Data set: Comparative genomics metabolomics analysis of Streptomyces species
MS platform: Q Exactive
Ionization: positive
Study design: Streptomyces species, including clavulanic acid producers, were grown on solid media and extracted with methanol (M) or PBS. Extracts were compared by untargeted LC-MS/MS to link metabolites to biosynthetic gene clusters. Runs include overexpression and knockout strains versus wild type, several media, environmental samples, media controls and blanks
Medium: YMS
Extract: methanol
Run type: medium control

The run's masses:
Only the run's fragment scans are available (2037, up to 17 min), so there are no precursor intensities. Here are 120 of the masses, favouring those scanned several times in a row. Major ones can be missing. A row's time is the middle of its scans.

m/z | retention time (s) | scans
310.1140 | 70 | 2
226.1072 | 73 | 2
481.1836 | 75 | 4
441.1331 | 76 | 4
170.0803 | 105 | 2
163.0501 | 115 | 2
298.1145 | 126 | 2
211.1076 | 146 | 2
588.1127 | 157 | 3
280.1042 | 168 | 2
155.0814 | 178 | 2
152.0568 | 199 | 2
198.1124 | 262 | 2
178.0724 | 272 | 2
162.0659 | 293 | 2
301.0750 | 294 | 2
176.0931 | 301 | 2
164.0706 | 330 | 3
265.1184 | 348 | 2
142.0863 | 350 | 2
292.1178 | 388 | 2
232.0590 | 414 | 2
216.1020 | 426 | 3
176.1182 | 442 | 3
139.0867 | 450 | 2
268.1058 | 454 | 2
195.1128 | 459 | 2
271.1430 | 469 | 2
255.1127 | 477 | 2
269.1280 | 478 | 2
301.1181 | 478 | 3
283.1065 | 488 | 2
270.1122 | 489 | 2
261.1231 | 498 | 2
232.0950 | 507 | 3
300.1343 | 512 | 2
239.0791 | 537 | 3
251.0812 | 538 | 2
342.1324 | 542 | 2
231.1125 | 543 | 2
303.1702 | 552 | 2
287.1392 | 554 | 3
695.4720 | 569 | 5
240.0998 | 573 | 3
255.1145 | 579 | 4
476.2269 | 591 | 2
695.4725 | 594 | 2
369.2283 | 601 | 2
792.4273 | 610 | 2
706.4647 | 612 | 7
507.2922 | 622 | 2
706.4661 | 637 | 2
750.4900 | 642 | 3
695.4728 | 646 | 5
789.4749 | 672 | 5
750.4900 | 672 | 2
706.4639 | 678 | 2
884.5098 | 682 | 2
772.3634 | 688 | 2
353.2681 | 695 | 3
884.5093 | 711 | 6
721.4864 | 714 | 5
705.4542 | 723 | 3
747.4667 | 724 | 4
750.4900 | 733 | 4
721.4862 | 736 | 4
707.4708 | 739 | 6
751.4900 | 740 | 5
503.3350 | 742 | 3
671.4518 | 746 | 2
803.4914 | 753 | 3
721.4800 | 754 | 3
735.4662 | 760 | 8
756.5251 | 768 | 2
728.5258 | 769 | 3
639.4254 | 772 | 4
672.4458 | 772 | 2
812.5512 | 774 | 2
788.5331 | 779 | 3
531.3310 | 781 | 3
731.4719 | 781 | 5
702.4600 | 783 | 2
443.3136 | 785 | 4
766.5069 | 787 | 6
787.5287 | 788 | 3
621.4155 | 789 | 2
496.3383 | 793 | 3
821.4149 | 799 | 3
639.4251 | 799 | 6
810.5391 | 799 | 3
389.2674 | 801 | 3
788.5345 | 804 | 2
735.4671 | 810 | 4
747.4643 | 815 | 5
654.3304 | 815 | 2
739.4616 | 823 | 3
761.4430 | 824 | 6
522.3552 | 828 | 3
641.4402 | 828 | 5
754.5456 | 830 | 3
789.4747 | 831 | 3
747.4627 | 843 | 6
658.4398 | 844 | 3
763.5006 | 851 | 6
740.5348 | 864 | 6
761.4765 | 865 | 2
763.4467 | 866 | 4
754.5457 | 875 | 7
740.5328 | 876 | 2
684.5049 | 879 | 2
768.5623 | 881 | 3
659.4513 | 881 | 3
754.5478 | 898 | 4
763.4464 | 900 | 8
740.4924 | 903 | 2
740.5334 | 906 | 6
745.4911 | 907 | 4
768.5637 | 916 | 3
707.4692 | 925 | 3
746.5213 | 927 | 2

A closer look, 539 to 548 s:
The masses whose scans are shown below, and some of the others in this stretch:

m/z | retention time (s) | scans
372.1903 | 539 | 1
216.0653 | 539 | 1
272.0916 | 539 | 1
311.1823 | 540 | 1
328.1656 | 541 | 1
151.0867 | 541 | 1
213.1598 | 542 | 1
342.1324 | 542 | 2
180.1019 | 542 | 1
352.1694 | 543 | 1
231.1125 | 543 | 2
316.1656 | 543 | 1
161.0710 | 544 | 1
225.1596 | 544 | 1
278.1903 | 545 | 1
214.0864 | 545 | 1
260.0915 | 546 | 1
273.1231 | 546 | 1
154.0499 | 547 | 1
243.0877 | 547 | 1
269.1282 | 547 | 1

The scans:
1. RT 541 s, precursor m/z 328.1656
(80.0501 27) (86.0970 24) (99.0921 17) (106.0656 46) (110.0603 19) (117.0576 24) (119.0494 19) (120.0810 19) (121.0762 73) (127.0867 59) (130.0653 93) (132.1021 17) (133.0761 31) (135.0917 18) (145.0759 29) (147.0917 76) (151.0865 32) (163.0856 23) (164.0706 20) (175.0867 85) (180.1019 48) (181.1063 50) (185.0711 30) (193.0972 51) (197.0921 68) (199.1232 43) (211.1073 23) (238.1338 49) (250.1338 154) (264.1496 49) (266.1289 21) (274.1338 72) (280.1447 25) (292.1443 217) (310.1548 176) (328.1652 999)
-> C18H22N3O3+; most likely C18H21N3O3 as [M+H]+. No structure assigned. (p = 0.85).
Assigned peaks: 80.0501 C5H6N+; 86.0970 C5H12N+; 99.0921 C5H11N2+; 106.0656 C7H8N+; 110.0603 C6H8NO+; 117.0576 C8H7N+•; 119.0494 C8H7O+; 120.0810 C8H10N+; 121.0762 C7H9N2+; 127.0867 C6H11N2O+; 130.0653 C9H8N+; 132.1021 C6H14NO2+; 133.0761 C8H9N2+; 135.0917 C8H11N2+; 145.0759 C9H9N2+; 147.0917 C9H11N2+; 151.0865 C8H11N2O+; 164.0706 C9H10NO2+; 175.0867 C10H11N2O+; 180.1019 C10H14NO2+; 185.0711 C11H9N2O+; 193.0972 C10H13N2O2+; 197.0921 C9H13N2O3+; 199.1232 C13H15N2+; 211.1073 C10H15N2O3+; 238.1338 C15H16N3+ loss of C3H6O3; 250.1338 C16H16N3+ loss of C2H6O3; 264.1496 C17H18N3+ loss of CH2O2 + H2O; 266.1289 C16H16N3O+ loss of C2H6O2; 274.1338 C18H16N3+ loss of 3 H2O; 280.1447 C17H18N3O+ loss of CH4O2; 292.1443 C18H18N3O+ loss of 2 H2O; 310.1548 C18H20N3O2+ loss of H2O; 328.1652 precursor

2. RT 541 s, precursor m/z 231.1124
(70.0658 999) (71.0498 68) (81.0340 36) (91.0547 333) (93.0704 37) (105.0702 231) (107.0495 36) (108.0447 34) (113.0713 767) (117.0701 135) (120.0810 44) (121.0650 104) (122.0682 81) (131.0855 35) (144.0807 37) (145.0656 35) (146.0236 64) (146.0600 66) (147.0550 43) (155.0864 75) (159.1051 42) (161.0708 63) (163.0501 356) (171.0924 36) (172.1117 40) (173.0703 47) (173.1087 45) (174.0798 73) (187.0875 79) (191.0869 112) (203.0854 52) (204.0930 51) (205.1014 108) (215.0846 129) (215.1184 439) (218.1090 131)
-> Best ion formula, uncertain: C13H15N2O2+. (p = 0.81).
Assigned peaks: 70.0658 C4H8N+; 71.0498 C4H7O+; 91.0547 C7H7+; 105.0702 C8H9+; 113.0713 C5H9N2O+; 117.0701 C9H9+; 120.0810 C8H10N+; 121.0650 C8H9O+; 146.0600 C9H8NO+ loss of C4H7NO; 147.0550 C8H7N2O+ loss of C5H8O; 155.0864 C12H11+ loss of CH4N2O2; 161.0708 C9H9N2O+ loss of C4H6O; 163.0501 C8H7N2O2+ loss of C5H8; 172.1117 C12H14N+ loss of CHNO2; 173.0703 C10H9N2O+ loss of C3H6O; 187.0875 C11H11N2O+ loss of C2H4O

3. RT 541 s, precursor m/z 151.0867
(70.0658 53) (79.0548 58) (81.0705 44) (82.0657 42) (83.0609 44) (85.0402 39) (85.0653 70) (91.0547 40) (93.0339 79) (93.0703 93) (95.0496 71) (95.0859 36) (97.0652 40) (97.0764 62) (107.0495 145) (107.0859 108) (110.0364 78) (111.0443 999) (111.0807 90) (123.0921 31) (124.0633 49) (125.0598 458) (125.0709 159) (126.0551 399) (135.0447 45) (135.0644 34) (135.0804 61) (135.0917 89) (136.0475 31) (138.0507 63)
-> Best ion formula, uncertain: C8H11N2O+. Much of the strong signal is not assigned to this ion.

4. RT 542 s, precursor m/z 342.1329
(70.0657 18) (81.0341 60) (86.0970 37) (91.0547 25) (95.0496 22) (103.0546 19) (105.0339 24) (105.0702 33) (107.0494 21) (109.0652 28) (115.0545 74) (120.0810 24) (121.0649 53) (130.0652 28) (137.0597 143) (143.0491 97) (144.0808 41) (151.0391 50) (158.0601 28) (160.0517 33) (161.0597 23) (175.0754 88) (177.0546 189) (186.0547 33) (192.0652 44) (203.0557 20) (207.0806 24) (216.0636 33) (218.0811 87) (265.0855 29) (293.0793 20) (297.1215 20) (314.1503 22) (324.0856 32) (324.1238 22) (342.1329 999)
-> Reads as calcium adduct ion (CaC13H24N3O5+). (p = 0.63)

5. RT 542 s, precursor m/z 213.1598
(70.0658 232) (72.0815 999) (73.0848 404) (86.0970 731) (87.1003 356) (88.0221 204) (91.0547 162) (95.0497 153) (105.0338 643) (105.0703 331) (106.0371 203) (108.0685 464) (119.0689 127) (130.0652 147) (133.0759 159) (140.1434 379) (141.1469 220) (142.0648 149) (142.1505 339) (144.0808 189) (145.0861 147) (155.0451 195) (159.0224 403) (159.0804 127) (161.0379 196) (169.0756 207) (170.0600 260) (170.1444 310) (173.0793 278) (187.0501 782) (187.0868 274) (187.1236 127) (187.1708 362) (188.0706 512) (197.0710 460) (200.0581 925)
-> Best ion formula, uncertain: C11H21N2O2+. Much of the strong signal is not assigned to this ion.

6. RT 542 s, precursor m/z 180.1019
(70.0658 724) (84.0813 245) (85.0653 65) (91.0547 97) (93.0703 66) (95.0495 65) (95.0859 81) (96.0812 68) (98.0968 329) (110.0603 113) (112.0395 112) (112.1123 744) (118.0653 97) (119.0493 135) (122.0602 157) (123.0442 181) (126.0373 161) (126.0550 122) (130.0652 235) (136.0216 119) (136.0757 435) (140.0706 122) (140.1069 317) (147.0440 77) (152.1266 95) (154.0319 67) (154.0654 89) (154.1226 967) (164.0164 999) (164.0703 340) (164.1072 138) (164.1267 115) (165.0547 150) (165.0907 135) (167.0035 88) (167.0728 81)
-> Best ion formula, uncertain: C10H14NO2+. (p = 0.82).
Assigned peaks: 70.0658 C4H8N+; 84.0813 C5H10N+ loss of C5H4O2; 85.0653 C5H9O+ loss of C5H5NO; 91.0547 C7H7+ loss of C3H7NO2; 93.0703 C7H9+ loss of C3H5NO2; 95.0495 C6H7O+ loss of C4H7NO; 95.0859 C7H11+ loss of C3H3NO2; 96.0812 C6H10N+ loss of C4H4O2; 98.0968 C6H12N+ loss of C4H2O2; 110.0603 C6H8NO+ loss of C4H6O; 112.0395 C5H6NO2+ loss of C5H8; 118.0653 C8H8N+ loss of C2H6O2; 119.0493 C8H7O+ loss of C2H7NO; 122.0602 C7H8NO+ loss of C3H6O; 123.0442 C7H7O2+ loss of C3H7N; 126.0550 C6H8NO2+ loss of C4H6; 130.0652 C9H8N+; 136.0757 C8H10NO+ loss of C2H4O; 140.0706 C7H10NO2+ loss of C3H4; 164.0703 C9H10NO2+ loss of CH4

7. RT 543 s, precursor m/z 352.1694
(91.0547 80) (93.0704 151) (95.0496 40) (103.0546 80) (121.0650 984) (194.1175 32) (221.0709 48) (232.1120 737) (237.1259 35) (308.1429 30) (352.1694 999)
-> Ranked ion formulas (unconfirmed): C25H22NO+ 0.90; C17H26N3O3S+ 0.10. Assuming C25H22NO+: assigned product ions: 232.1120 C17H14N+, 121.0650 C8H9O+, 103.0546 C8H7+, 95.0496 C6H7O+, 93.0704 C7H9+, 91.0547 C7H7+.

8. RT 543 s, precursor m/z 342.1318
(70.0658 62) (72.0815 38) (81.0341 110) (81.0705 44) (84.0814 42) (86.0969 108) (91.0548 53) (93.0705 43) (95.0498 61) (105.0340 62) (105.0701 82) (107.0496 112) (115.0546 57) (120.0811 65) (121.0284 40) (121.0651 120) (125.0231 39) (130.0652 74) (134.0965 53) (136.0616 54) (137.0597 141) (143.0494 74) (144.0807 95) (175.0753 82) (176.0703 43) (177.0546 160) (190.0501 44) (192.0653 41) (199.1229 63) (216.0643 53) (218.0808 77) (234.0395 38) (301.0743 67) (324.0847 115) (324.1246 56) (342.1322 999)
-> Ranked ion formulas (unconfirmed): C12H25NO8P+ 0.41; C15H16N7O3+ 0.15. Fragments with one fitting formula: 144.0807 C10H10N+, 136.0616 C5H6N5+, 134.0965 C9H12N+, 130.0652 C9H8N+, 125.0231 C6H5O3+, 121.0651 C8H9O+, 120.0811 C8H10N+, 115.0546 C9H7+, 107.0496 C7H7O+, 105.0701 C8H9+, 95.0498 C6H7O+, 93.0705 C7H9+, 91.0548 C7H7+, 86.0969 C5H12N+, 84.0814 C5H10N+, 81.0705 C6H9+, 81.0341 C5H5O+.

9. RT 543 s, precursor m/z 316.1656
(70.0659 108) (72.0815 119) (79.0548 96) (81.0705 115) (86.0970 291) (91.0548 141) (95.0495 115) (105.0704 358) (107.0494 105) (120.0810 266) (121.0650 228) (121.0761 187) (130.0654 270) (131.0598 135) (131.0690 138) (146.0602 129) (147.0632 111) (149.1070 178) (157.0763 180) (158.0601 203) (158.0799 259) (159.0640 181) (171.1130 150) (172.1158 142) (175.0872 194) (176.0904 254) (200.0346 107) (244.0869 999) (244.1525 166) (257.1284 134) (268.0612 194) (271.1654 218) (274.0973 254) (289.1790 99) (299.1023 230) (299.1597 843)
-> Fragments with one fitting formula: 171.1130 C8H15N2O2+, 157.0763 C10H9N2+, 130.0654 C9H8N+, 121.0761 C7H9N2+, 121.0650 C8H9O+, 120.0810 C8H10N+, 107.0494 C7H7O+, 105.0704 C8H9+, 95.0495 C6H7O+, 91.0548 C7H7+, 86.0970 C5H12N+, 81.0705 C6H9+, 79.0548 C6H7+.

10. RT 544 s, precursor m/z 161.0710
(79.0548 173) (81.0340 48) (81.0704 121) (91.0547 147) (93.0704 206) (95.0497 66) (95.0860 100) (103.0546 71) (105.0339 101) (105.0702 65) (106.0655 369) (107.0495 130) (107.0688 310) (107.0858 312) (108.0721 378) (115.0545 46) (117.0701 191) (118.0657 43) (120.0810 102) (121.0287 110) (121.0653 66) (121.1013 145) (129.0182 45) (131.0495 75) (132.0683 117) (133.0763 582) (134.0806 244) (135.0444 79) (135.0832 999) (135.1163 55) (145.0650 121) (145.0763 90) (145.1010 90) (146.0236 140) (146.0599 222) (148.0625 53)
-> Best ion formula, uncertain: C9H9N2O+. Much of the strong signal is not assigned to this ion.

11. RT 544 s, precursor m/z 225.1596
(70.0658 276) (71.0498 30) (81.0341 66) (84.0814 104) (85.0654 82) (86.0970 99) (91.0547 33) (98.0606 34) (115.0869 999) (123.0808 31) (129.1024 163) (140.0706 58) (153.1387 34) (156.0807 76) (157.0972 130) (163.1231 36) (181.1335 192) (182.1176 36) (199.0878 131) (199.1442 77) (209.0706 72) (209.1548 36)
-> Best ion formula, uncertain: C12H21N2O2+. This ion alone may not settle the call. (p = 0.69).
Assigned peaks: 70.0658 C4H8N+; 81.0341 C5H5O+; 84.0814 C5H10N+; 85.0654 C5H9O+; 86.0970 C5H12N+; 115.0869 C5H11N2O+; 129.1024 C6H13N2O+ loss of C6H8O; 140.0706 C7H10NO2+ loss of C5H11N; 157.0972 C7H13N2O2+ loss of C5H8; 181.1335 C10H17N2O+ loss of C2H4O; 199.1442 C10H19N2O2+ loss of C2H2

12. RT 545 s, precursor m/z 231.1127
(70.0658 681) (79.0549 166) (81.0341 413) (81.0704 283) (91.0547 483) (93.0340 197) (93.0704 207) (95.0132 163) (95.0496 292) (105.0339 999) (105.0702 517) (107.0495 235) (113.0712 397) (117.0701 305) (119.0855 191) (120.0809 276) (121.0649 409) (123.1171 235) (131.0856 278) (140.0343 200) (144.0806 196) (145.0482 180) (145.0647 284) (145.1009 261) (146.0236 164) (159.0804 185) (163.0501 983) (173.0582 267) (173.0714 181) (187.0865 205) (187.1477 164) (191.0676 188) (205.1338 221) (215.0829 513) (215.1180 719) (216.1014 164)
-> Best ion formula, uncertain: C13H15N2O2+. (p = 0.59).
Assigned peaks: 70.0658 C4H8N+; 79.0549 C6H7+; 81.0341 C5H5O+; 81.0704 C6H9+; 91.0547 C7H7+; 93.0340 C6H5O+; 93.0704 C7H9+; 95.0132 C5H3O2+; 95.0496 C6H7O+; 105.0339 C7H5O+; 105.0702 C8H9+; 107.0495 C7H7O+; 113.0712 C5H9N2O+; 117.0701 C9H9+; 119.0855 C9H11+; 120.0809 C8H10N+; 121.0649 C8H9O+; 131.0856 C10H11+; 144.0806 C10H10N+ loss of C3H5NO2; 145.0647 C10H9O+ loss of C3H6N2O; 145.1009 C11H13+ loss of C2H2N2O2; 159.0804 C11H11O+ loss of C2H4N2O; 163.0501 C8H7N2O2+ loss of C5H8; 173.0714 C10H9N2O+ loss of C3H6O; 187.0865 C11H11N2O+ loss of C2H4O

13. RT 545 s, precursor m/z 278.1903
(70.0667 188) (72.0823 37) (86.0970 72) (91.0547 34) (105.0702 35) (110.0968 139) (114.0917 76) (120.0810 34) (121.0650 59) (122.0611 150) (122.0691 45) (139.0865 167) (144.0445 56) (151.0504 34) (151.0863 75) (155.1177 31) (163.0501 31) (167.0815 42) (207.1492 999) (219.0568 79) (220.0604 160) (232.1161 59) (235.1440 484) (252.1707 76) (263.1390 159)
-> Best ion formula, uncertain: C20H24N+. This spectrum alone may not be enough to confirm it. Much of the strong signal is not assigned to this ion.

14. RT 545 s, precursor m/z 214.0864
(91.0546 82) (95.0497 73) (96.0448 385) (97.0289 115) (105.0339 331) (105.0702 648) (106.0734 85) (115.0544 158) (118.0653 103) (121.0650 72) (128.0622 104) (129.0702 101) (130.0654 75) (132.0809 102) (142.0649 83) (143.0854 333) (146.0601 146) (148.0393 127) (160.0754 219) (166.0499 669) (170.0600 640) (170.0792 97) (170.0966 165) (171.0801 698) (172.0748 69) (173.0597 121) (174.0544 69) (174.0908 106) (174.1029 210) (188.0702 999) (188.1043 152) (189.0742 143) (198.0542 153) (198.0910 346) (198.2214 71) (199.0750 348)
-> Best ion formula, uncertain: C13H12NO2+. Possibly formed in the source. (p = 0.78).
Assigned peaks: 91.0546 C7H7+; 95.0497 C6H7O+; 96.0448 C5H6NO+; 97.0289 C5H5O2+; 105.0339 C7H5O+; 105.0702 C8H9+; 115.0544 C9H7+ loss of C4H5NO2; 118.0653 C8H8N+ loss of C5H4O2; 121.0650 C8H9O+ loss of C5H3NO; 128.0622 C10H8+•; 129.0702 C10H9+ loss of C3H3NO2; 130.0654 C9H8N+ loss of C4H4O2; 132.0809 C9H10N+ loss of C4H2O2; 142.0649 C10H8N+ loss of C3H4O2; 143.0854 C11H11+ loss of C2HNO2; 146.0601 C9H8NO+ loss of C4H4O; 148.0393 C8H6NO2+ loss of C5H6; 160.0754 C10H10NO+ loss of C3H2O; 170.0600 C11H8NO+ loss of C2H4O; 170.0966 C12H12N+ loss of CO2; 171.0801 C12H11O+ loss of HNCO; 173.0597 C11H9O2+ loss of C2H3N; 174.0544 C10H8NO2+ loss of C3H4; 188.0702 C11H10NO2+ loss of C2H2

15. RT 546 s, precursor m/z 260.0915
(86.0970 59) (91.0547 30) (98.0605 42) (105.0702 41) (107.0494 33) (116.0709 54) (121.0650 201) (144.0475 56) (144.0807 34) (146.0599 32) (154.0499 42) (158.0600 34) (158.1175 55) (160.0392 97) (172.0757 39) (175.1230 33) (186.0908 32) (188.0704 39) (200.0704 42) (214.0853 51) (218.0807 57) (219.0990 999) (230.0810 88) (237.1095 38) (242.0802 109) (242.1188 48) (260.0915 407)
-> Best ion formula, uncertain: C14H14NO4+. Much of the strong signal is not assigned to this ion.

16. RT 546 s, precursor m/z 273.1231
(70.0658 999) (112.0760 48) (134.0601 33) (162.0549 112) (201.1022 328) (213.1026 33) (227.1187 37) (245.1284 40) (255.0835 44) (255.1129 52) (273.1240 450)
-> C15H17N2O3+; most likely C15H16N2O3 as [M+H]+. No structure assigned. (p = 0.72).
Structure candidates for C15H16N2O3 [M+H]+, most likely first: CC(=O)CN1C(=O)C2CCCN2C(=O)c2ccccc21 (10%); other (90%)
Assigned peaks: 70.0658 C4H8N+; 112.0760 C6H10NO+; 162.0549 C9H8NO2+; 201.1022 C12H13N2O+ loss of C3H4O2; 245.1284 C14H17N2O2+ loss of CO; 255.1129 C15H15N2O2+ loss of H2O; 273.1240 precursor

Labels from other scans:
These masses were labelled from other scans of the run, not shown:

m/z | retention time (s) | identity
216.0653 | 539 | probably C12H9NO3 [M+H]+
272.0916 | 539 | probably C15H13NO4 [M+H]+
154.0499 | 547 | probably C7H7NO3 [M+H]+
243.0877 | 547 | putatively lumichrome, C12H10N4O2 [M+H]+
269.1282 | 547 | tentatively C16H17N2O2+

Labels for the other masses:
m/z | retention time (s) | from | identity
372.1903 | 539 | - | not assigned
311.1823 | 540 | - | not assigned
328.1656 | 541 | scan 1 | probably C18H21N3O3 [M+H]+
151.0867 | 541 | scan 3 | tentatively C8H11N2O+ (the spectrum may be mixed)
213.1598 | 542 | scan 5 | tentatively C11H21N2O2+ (the spectrum may be mixed)
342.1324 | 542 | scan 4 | probably a calcium adduct ion
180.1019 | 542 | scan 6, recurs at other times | tentatively C10H14NO2+ (perhaps background, or a peak's tail)
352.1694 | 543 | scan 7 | not assigned
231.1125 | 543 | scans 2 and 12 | tentatively C13H15N2O2+
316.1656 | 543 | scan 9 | not assigned
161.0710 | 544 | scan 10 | tentatively C9H9N2O+ (the spectrum may be mixed)
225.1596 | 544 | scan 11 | tentatively C12H21N2O2+
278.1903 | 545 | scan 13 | tentatively C20H24N+ (the spectrum may be mixed)
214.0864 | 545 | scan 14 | tentatively C13H12NO2+
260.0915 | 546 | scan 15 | tentatively C14H14NO4+ (the spectrum may be mixed)
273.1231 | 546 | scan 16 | probably C15H16N2O3 [M+H]+